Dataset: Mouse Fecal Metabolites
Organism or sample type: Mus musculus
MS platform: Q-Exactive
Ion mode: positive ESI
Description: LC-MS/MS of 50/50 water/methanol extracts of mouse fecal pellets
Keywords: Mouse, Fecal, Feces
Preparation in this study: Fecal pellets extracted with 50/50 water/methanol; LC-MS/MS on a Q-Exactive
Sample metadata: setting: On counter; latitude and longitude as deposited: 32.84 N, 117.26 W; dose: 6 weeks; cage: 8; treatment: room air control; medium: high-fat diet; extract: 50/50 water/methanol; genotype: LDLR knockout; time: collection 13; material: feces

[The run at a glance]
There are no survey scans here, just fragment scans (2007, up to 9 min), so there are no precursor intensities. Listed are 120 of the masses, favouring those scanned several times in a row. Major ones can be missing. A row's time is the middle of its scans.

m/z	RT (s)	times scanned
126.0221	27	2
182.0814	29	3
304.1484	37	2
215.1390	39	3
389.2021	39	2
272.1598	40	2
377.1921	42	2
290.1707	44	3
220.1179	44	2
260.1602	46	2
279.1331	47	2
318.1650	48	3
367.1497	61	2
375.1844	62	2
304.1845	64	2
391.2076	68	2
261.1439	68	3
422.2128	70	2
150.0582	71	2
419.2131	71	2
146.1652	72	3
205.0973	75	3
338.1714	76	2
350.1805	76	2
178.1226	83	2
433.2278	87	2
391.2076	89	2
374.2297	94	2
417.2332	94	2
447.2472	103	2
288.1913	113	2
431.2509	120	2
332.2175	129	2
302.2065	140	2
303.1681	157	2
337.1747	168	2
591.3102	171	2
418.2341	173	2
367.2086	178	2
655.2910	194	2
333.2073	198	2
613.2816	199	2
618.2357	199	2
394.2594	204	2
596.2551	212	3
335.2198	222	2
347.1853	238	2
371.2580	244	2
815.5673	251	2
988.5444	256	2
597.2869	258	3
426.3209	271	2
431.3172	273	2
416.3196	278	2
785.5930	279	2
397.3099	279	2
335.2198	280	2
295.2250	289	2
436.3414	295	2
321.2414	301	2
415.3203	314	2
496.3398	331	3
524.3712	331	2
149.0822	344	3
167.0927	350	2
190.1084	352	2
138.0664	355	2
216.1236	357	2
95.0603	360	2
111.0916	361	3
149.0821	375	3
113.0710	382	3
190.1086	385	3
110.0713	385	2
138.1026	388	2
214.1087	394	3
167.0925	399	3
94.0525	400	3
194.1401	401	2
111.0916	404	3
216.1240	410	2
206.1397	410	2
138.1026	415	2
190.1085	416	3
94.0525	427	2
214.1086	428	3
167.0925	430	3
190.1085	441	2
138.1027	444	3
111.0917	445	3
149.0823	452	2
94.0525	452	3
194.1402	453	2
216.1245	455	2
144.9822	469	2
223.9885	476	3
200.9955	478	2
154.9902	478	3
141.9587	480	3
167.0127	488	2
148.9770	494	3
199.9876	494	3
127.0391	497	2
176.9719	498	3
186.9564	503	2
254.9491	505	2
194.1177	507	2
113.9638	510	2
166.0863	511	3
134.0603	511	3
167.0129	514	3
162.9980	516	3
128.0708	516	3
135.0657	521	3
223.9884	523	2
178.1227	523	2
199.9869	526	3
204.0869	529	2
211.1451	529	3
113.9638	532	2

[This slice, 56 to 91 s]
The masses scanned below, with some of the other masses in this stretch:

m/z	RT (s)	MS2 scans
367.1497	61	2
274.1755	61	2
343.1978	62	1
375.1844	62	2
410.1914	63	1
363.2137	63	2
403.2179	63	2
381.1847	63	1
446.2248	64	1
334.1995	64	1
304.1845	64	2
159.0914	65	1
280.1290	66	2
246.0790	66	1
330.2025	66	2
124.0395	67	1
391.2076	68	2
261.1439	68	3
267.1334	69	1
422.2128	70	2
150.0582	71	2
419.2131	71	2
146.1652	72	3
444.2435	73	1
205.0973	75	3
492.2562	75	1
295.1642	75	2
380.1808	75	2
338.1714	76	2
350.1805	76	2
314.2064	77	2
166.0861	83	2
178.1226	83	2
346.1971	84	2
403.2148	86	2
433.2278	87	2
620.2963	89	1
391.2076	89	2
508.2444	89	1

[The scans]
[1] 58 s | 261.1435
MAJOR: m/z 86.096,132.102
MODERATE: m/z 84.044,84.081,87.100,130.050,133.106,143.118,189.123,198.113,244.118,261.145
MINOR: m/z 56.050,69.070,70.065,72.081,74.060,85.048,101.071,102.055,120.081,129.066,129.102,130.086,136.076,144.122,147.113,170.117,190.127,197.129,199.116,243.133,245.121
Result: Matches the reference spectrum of gamma-Glutamylleucine. Formula C11H20N2O5, ion [M+H]+, structure CC(C)CC(N=C(O)CCC(N)C(=O)O)C(=O)O. Isomers are not excluded.
Assigned peaks: m/z 261.145 precursor; m/z 244.118 C11H18NO5+ loss of NH3; m/z 243.133 C11H19N2O4+ loss of H2O; m/z 198.113 C10H16NO3+ loss of CH5NO2; m/z 170.117 C9H16NO2+ loss of C2H5NO3; m/z 132.102 C6H14NO2+; m/z 130.050 C5H8NO3+; m/z 102.055 C4H8NO2+; m/z 86.096 C5H12N+; m/z 84.044 C4H6NO+; m/z 56.050 C3H6N+

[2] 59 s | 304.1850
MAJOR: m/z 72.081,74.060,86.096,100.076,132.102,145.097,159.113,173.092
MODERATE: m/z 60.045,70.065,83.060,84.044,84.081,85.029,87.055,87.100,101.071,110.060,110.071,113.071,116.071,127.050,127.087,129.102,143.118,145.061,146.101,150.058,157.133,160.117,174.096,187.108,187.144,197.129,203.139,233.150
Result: Likely formula C13H25N3O5 ([M+H]+, ion C13H26N3O5+).
Chance of each structure for C13H25N3O5 [M+H]+: Thr-Ala-Ile, CCC(C)C(NC(=O)C(C)NC(=O)C(N)C(C)O)C(=O)O: 0.26; Thr-Ala-Leu, CC(C)CC(NC(=O)C(C)NC(=O)C(N)C(C)O)C(=O)O: 0.09; none of these: 0.65
Assigned peaks: m/z 233.150 C10H21N2O4+ loss of C3H5NO; m/z 203.139 C9H19N2O3+; m/z 197.129 C10H17N2O2+; m/z 187.144 C9H19N2O2+; m/z 187.108 C8H15N2O3+; m/z 173.092 C7H13N2O3+; m/z 159.113 C7H15N2O2+; m/z 157.133 C8H17N2O+; m/z 145.097 C6H13N2O2+; m/z 145.061 C5H9N2O3+; m/z 143.118 C7H15N2O+; m/z 132.102 C6H14NO2+; m/z 129.102 C6H13N2O+; m/z 127.087 C6H11N2O+; m/z 127.050 C5H7N2O2+; m/z 116.071 C5H10NO2+; m/z 113.071 C5H9N2O+; m/z 110.071 C5H8N3+; m/z 110.060 C6H8NO+; m/z 101.071 C4H9N2O+; m/z 100.076 C5H10NO+; m/z 87.055 C3H7N2O+; m/z 86.096 C5H12N+; m/z 85.029 C4H5O2+; m/z 84.081 C5H10N+; m/z 84.044 C4H6NO+; m/z 83.060 C4H7N2+; m/z 74.060 C3H8NO+; m/z 72.081 C4H10N+; m/z 70.065 C4H8N+; m/z 60.045 C2H6NO+

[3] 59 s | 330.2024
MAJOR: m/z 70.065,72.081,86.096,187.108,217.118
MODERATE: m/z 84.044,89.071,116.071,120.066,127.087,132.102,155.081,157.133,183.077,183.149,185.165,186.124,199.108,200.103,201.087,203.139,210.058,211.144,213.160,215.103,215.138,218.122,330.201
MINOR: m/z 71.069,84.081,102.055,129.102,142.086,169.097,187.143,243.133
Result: Tentatively Ile-Thr-Pro, CCC(C)C(N)C(=O)NC(C(=O)N1CCCC1C(=O)O)C(C)O or a related isomer (C15H27N3O5, [M+H]+).
Chance of each structure for C15H27N3O5 [M+H]+: Ile-Thr-Pro, CCC(C)C(N)C(=O)NC(C(=O)N1CCCC1C(=O)O)C(C)O: 0.09; Leu-Thr-Pro, CC(C)CC(N)C(=O)NC(C(=O)N1CCCC1C(=O)O)C(C)O: 0.07; none of these: 0.84
Assigned peaks: m/z 330.201 precursor; m/z 243.133 C11H19N2O4+ loss of C4H9NO; m/z 217.118 C9H17N2O4+; m/z 215.138 C10H19N2O3+; m/z 215.103 C9H15N2O4+; m/z 213.160 C11H21N2O2+; m/z 211.144 C11H19N2O2+; m/z 203.139 C9H19N2O3+; m/z 201.087 C8H13N2O4+; m/z 200.103 C8H14N3O3+; m/z 199.108 C9H15N2O3+; m/z 187.108 C8H15N2O3+; m/z 186.124 C8H16N3O2+; m/z 185.165 C10H21N2O+; m/z 183.149 C10H19N2O+; m/z 183.077 C8H11N2O3+; m/z 169.097 C8H13N2O2+; m/z 157.133 C8H17N2O+; m/z 155.081 C7H11N2O2+; m/z 142.086 C7H12NO2+; m/z 132.102 C6H14NO2+; m/z 129.102 C6H13N2O+; m/z 127.087 C6H11N2O+; m/z 120.066 C4H10NO3+; m/z 116.071 C5H10NO2+; m/z 89.071 C3H9N2O+; m/z 86.096 C5H12N+; m/z 84.081 C5H10N+; m/z 84.044 C4H6NO+; m/z 72.081 C4H10N+; m/z 70.065 C4H8N+

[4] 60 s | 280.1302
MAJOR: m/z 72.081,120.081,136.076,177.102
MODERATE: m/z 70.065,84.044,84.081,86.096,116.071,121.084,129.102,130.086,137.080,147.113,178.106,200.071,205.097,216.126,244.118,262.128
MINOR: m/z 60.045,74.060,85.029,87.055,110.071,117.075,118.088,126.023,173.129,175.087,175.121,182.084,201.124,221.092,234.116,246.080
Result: Likely formula C13H17N3O4 ([M+H]+, ion C13H18N3O4+).
Assigned peaks: m/z 221.092 C11H13N2O3+ loss of C2H5NO; m/z 205.097 C11H13N2O2+ loss of C2H5NO2; m/z 200.071 C12H10NO2+; m/z 177.102 C10H13N2O+; m/z 175.087 C10H11N2O+; m/z 136.076 C8H10NO+; m/z 130.086 C6H12NO2+; m/z 129.102 C6H13N2O+; m/z 120.081 C8H10N+; m/z 116.071 C5H10NO2+; m/z 110.071 C5H8N3+; m/z 87.055 C3H7N2O+; m/z 86.096 C5H12N+; m/z 84.081 C5H10N+; m/z 84.044 C4H6NO+; m/z 74.060 C3H8NO+; m/z 72.081 C4H10N+; m/z 70.065 C4H8N+; m/z 60.045 C2H6NO+

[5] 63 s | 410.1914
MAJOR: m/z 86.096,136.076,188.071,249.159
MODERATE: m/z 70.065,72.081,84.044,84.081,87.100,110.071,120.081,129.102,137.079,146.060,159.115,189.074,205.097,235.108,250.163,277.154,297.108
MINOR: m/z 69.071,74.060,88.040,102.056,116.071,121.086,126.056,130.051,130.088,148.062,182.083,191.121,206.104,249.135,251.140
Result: Likely formula C19H27N3O7 ([M+H]+, ion C19H28N3O7+).
Chance of each structure for C19H27N3O7 [M+H]+: Leu-Tyr-Asp, CC(C)CC(N)C(=O)NC(Cc1ccc(O)cc1)C(=O)NC(CC(=O)O)C(=O)O: 0.25; Ile-Tyr-Asp, CCC(C)C(N)C(=O)NC(Cc1ccc(O)cc1)C(=O)NC(CC(=O)O)C(=O)O: 0.06; none of these: 0.69
Assigned peaks: m/z 297.108 C13H17N2O6+; m/z 277.154 C15H21N2O3+; m/z 249.159 C14H21N2O2+; m/z 235.108 C12H15N2O3+; m/z 205.097 C11H13N2O2+; m/z 188.071 C11H10NO2+; m/z 146.060 C9H8NO+; m/z 136.076 C8H10NO+; m/z 129.102 C6H13N2O+; m/z 120.081 C8H10N+; m/z 116.071 C5H10NO2+; m/z 110.071 C5H8N3+; m/z 86.096 C5H12N+; m/z 84.081 C5H10N+; m/z 84.044 C4H6NO+; m/z 74.060 C3H8NO+; m/z 72.081 C4H10N+; m/z 70.065 C4H8N+

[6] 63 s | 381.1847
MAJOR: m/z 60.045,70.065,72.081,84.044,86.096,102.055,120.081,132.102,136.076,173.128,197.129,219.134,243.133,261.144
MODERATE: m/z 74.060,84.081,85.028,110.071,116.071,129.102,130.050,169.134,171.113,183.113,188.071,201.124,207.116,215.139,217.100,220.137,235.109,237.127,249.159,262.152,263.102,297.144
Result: Likely formula C15H28N2O9 ([M+H]+, ion C15H29N2O9+). Likely class: Carboxylic acids and derivatives.
Assigned peaks: m/z 297.144 C14H21N2O5+; m/z 263.102 C13H15N2O4+; m/z 261.144 C11H21N2O5+; m/z 249.159 C14H21N2O2+; m/z 243.133 C11H19N2O4+; m/z 235.109 C12H15N2O3+; m/z 219.134 C9H19N2O4+; m/z 215.139 C10H19N2O3+; m/z 201.124 C9H17N2O3+; m/z 197.129 C10H17N2O2+; m/z 188.071 C11H10NO2+; m/z 183.113 C9H15N2O2+; m/z 173.128 C8H17N2O2+; m/z 171.113 C8H15N2O2+; m/z 169.134 C9H17N2O+; m/z 136.076 C8H10NO+; m/z 132.102 C6H14NO2+; m/z 130.050 C5H8NO3+; m/z 129.102 C6H13N2O+; m/z 120.081 C8H10N+; m/z 116.071 C5H10NO2+; m/z 102.055 C4H8NO2+; m/z 86.096 C5H12N+; m/z 85.028 C4H5O2+; m/z 84.081 C5H10N+; m/z 84.044 C4H6NO+; m/z 74.060 C3H8NO+; m/z 72.081 C4H10N+; m/z 70.065 C4H8N+; m/z 60.045 C2H6NO+

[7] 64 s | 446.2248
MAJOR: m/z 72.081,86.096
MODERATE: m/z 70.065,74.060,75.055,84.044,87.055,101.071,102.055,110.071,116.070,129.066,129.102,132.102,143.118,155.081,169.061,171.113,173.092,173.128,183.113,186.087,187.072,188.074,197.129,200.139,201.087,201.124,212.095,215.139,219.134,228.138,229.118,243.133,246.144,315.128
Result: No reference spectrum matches. No confident formula. By mass alone: 116.070 C5H10NO2+, 102.055 C4H8NO2+, 101.071 C4H9N2O+, 87.055 C3H7N2O+, 86.096 C5H12N+, 84.044 C4H6NO+, 75.055 C2H7N2O+, 74.060 C3H8NO+, 72.081 C4H10N+, 70.065 C4H8N+. Possible markers: 86.096 (leucine or isoleucine immonium), 84.044 (glutamate or glutamine fragment), 70.065 (proline immonium).

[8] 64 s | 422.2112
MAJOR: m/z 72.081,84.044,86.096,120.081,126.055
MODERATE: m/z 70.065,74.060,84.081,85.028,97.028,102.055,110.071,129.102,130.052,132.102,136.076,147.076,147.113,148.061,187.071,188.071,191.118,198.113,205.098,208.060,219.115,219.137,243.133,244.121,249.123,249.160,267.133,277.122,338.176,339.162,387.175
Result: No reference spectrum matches. Candidate ion formulas, none certain: C21H32N3O4S+ 0.16. Precursor loses H2O + NH3 to 387.175. By mass alone: 120.081 C8H10N+, 102.055 C4H8NO2+, 86.096 C5H12N+, 85.028 C4H5O2+, 84.081 C5H10N+, 84.044 C4H6NO+, 74.060 C3H8NO+, 72.081 C4H10N+, 70.065 C4H8N+. Possible markers: 120.081 (phenylalanine immonium), 86.096 (leucine or isoleucine immonium), 84.044 (glutamate or glutamine fragment).

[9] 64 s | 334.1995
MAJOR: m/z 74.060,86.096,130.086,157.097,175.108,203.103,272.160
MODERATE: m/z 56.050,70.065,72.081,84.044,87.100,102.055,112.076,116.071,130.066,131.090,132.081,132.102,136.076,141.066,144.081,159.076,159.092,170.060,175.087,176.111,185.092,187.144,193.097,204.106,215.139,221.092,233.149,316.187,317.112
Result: Tentatively Thr-Thr-Leu, CC(C)CC(NC(=O)C(NC(=O)C(N)C(C)O)C(C)O)C(=O)O or a related isomer (C14H27N3O6, [M+H]+).
Chance of each structure for C14H27N3O6 [M+H]+: Thr-Thr-Leu, CC(C)CC(NC(=O)C(NC(=O)C(N)C(C)O)C(C)O)C(=O)O: 0.19; Thr-Thr-Ile, CCC(C)C(NC(=O)C(NC(=O)C(N)C(C)O)C(C)O)C(=O)O: 0.07; none of these: 0.74
Assigned peaks: m/z 316.187 C14H26N3O5+ loss of H2O; m/z 272.160 C12H22N3O4+ loss of C2H6O2; m/z 233.149 C10H21N2O4+; m/z 221.092 C11H13N2O3+; m/z 215.139 C10H19N2O3+; m/z 203.103 C8H15N2O4+; m/z 187.144 C9H19N2O2+; m/z 185.092 C8H13N2O3+; m/z 175.108 C7H15N2O3+; m/z 175.087 C10H11N2O+; m/z 170.060 C11H8NO+; m/z 159.092 C10H11N2+; m/z 159.076 C6H11N2O3+; m/z 157.097 C7H13N2O2+; m/z 144.081 C10H10N+; m/z 141.066 C6H9N2O2+; m/z 136.076 C8H10NO+; m/z 132.102 C6H14NO2+; m/z 132.081 C9H10N+; m/z 130.086 C6H12NO2+; m/z 130.066 C9H8N+; m/z 116.071 C5H10NO2+; m/z 112.076 C6H10NO+; m/z 102.055 C4H8NO2+; m/z 86.096 C5H12N+; m/z 84.044 C4H6NO+; m/z 74.060 C3H8NO+; m/z 72.081 C4H10N+; m/z 70.065 C4H8N+; m/z 56.050 C3H6N+

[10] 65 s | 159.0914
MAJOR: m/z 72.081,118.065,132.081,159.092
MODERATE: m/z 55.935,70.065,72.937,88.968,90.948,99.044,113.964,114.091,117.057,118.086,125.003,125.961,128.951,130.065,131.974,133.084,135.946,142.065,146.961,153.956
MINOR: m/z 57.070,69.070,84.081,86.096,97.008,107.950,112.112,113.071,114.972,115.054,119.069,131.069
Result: Composition C10H11N2+; not identified further.
Assigned peaks: m/z 159.092 precursor; m/z 142.065 C10H8N+ loss of NH3; m/z 132.081 C9H10N+ loss of HCN; m/z 130.065 C9H8N+ loss of CH3N; m/z 118.065 C8H8N+ loss of C2H3N; m/z 70.065 C4H8N+ loss of C6H3N

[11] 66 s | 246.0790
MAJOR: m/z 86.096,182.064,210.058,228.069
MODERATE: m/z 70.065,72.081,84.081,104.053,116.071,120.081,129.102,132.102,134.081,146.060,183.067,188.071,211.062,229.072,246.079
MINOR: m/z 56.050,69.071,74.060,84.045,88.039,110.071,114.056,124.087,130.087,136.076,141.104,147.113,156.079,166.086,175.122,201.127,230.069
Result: Tentative composition C10H16NO4S+.
Assigned peaks: m/z 246.079 precursor; m/z 228.069 C10H14NO3S+ loss of H2O; m/z 210.058 C10H12NO2S+ loss of 2 H2O; m/z 182.064 C9H12NOS+ loss of CH2O2 + H2O; m/z 146.060 C9H8NO+; m/z 134.081 C5H12NO3+; m/z 132.102 C6H14NO2+; m/z 130.087 C6H12NO2+; m/z 120.081 C8H10N+; m/z 116.071 C5H10NO2+; m/z 104.053 C4H10NS+; m/z 86.096 C5H12N+; m/z 84.081 C5H10N+; m/z 74.060 C3H8NO+; m/z 72.081 C4H10N+; m/z 70.065 C4H8N+; m/z 56.050 C3H6N+

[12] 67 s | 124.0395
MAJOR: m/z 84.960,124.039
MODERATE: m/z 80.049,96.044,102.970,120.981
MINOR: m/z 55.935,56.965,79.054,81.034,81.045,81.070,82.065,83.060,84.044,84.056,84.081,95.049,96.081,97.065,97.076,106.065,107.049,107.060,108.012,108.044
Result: Tentative composition C6H6NO2+. The call may need more than this one scan.

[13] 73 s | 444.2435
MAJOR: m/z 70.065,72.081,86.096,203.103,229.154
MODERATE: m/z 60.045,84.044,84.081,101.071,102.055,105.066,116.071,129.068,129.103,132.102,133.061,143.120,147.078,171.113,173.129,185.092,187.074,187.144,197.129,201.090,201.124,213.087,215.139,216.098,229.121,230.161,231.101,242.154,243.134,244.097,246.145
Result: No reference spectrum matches. No confident formula. By mass alone: 116.071 C5H10NO2+, 102.055 C4H8NO2+, 101.071 C4H9N2O+, 86.096 C5H12N+, 84.081 C5H10N+, 84.044 C4H6NO+, 72.081 C4H10N+, 70.065 C4H8N+, 60.045 C2H6NO+. Possible markers: 86.096 (leucine or isoleucine immonium), 70.065 (proline immonium).

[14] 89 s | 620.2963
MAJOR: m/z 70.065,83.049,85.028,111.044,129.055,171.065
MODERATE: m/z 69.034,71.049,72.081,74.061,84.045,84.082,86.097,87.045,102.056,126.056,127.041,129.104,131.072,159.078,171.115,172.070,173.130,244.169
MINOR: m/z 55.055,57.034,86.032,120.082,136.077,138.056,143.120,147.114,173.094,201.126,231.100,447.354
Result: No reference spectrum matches. No confident formula. By mass alone: 126.056 C6H8NO2+, 102.056 C4H8NO2+, 87.045 C4H7O2+, 86.097 C5H12N+, 85.028 C4H5O2+, 84.082 C5H10N+, 84.045 C4H6NO+, 74.061 C3H8NO+, 72.081 C4H10N+, 70.065 C4H8N+, 69.034 C4H5O+. Possible markers: 86.097 (leucine or isoleucine immonium), 70.065 (proline immonium).

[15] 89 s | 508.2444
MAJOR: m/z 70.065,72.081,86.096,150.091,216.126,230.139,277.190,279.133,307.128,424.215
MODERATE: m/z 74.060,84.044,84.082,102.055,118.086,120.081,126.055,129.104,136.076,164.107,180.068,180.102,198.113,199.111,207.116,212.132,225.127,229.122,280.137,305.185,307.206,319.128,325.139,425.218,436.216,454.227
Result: Tentative composition C28H34N3O6+.
Assigned peaks: m/z 325.139 C15H21N2O6+; m/z 319.128 C16H19N2O5+; m/z 307.206 C22H27O+; m/z 307.128 C15H19N2O5+; m/z 305.185 C17H25N2O3+; m/z 279.133 C14H19N2O4+; m/z 277.190 C16H25N2O2+; m/z 230.139 C11H20NO4+; m/z 229.122 C15H17O2+; m/z 225.127 C16H17O+; m/z 216.126 C13H16N2O+•; m/z 212.132 C14H16N2+•; m/z 207.116 C16H15+; m/z 199.111 C14H15O+; m/z 198.113 C10H16NO3+; m/z 180.102 C10H14NO2+; m/z 180.068 C12H8N2+•; m/z 164.107 C10H14NO+; m/z 150.091 C9H12NO+; m/z 136.076 C8H10NO+; m/z 126.055 C6H8NO2+; m/z 120.081 C8H10N+; m/z 118.086 C5H12NO2+; m/z 102.055 C4H8NO2+; m/z 86.096 C5H12N+; m/z 84.082 C5H10N+; m/z 84.044 C4H6NO+; m/z 74.060 C3H8NO+; m/z 72.081 C4H10N+; m/z 70.065 C4H8N+

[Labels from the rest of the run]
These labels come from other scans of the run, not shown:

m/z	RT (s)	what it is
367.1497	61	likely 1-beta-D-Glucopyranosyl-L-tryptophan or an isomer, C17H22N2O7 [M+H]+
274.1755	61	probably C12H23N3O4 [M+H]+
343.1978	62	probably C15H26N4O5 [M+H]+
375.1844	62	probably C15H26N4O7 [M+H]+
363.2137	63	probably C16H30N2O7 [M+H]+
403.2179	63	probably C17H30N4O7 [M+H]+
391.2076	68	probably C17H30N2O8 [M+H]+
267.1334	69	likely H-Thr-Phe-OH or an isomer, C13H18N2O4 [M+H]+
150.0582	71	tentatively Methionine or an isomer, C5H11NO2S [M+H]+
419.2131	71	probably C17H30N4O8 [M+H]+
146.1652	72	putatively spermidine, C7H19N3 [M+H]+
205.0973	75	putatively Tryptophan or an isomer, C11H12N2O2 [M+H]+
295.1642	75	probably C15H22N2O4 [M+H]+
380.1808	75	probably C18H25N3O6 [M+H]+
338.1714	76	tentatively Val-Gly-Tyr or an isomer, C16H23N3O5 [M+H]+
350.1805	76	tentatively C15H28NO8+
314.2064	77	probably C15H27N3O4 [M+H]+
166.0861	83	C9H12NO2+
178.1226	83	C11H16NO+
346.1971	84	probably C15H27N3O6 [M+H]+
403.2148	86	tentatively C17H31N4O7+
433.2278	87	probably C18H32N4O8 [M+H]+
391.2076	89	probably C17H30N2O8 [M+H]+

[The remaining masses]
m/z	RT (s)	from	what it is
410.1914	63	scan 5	probably C19H27N3O7 [M+H]+
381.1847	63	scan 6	probably C15H28N2O9 [M+H]+
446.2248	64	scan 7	unknown
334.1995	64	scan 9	tentatively Thr-Thr-Leu or an isomer, C14H27N3O6 [M+H]+
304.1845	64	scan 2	probably C13H25N3O5 [M+H]+
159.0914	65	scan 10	C10H11N2+
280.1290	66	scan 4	probably C13H17N3O4 [M+H]+
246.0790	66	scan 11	tentatively C10H16NO4S+
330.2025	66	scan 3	tentatively Ile-Thr-Pro or an isomer, C15H27N3O5 [M+H]+
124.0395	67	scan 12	tentatively C6H6NO2+
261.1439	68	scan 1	putatively gamma-Glutamylleucine or an isomer, C11H20N2O5 [M+H]+
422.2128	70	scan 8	unknown
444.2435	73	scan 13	unknown
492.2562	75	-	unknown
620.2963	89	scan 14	unknown
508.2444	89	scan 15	tentatively C28H34N3O6+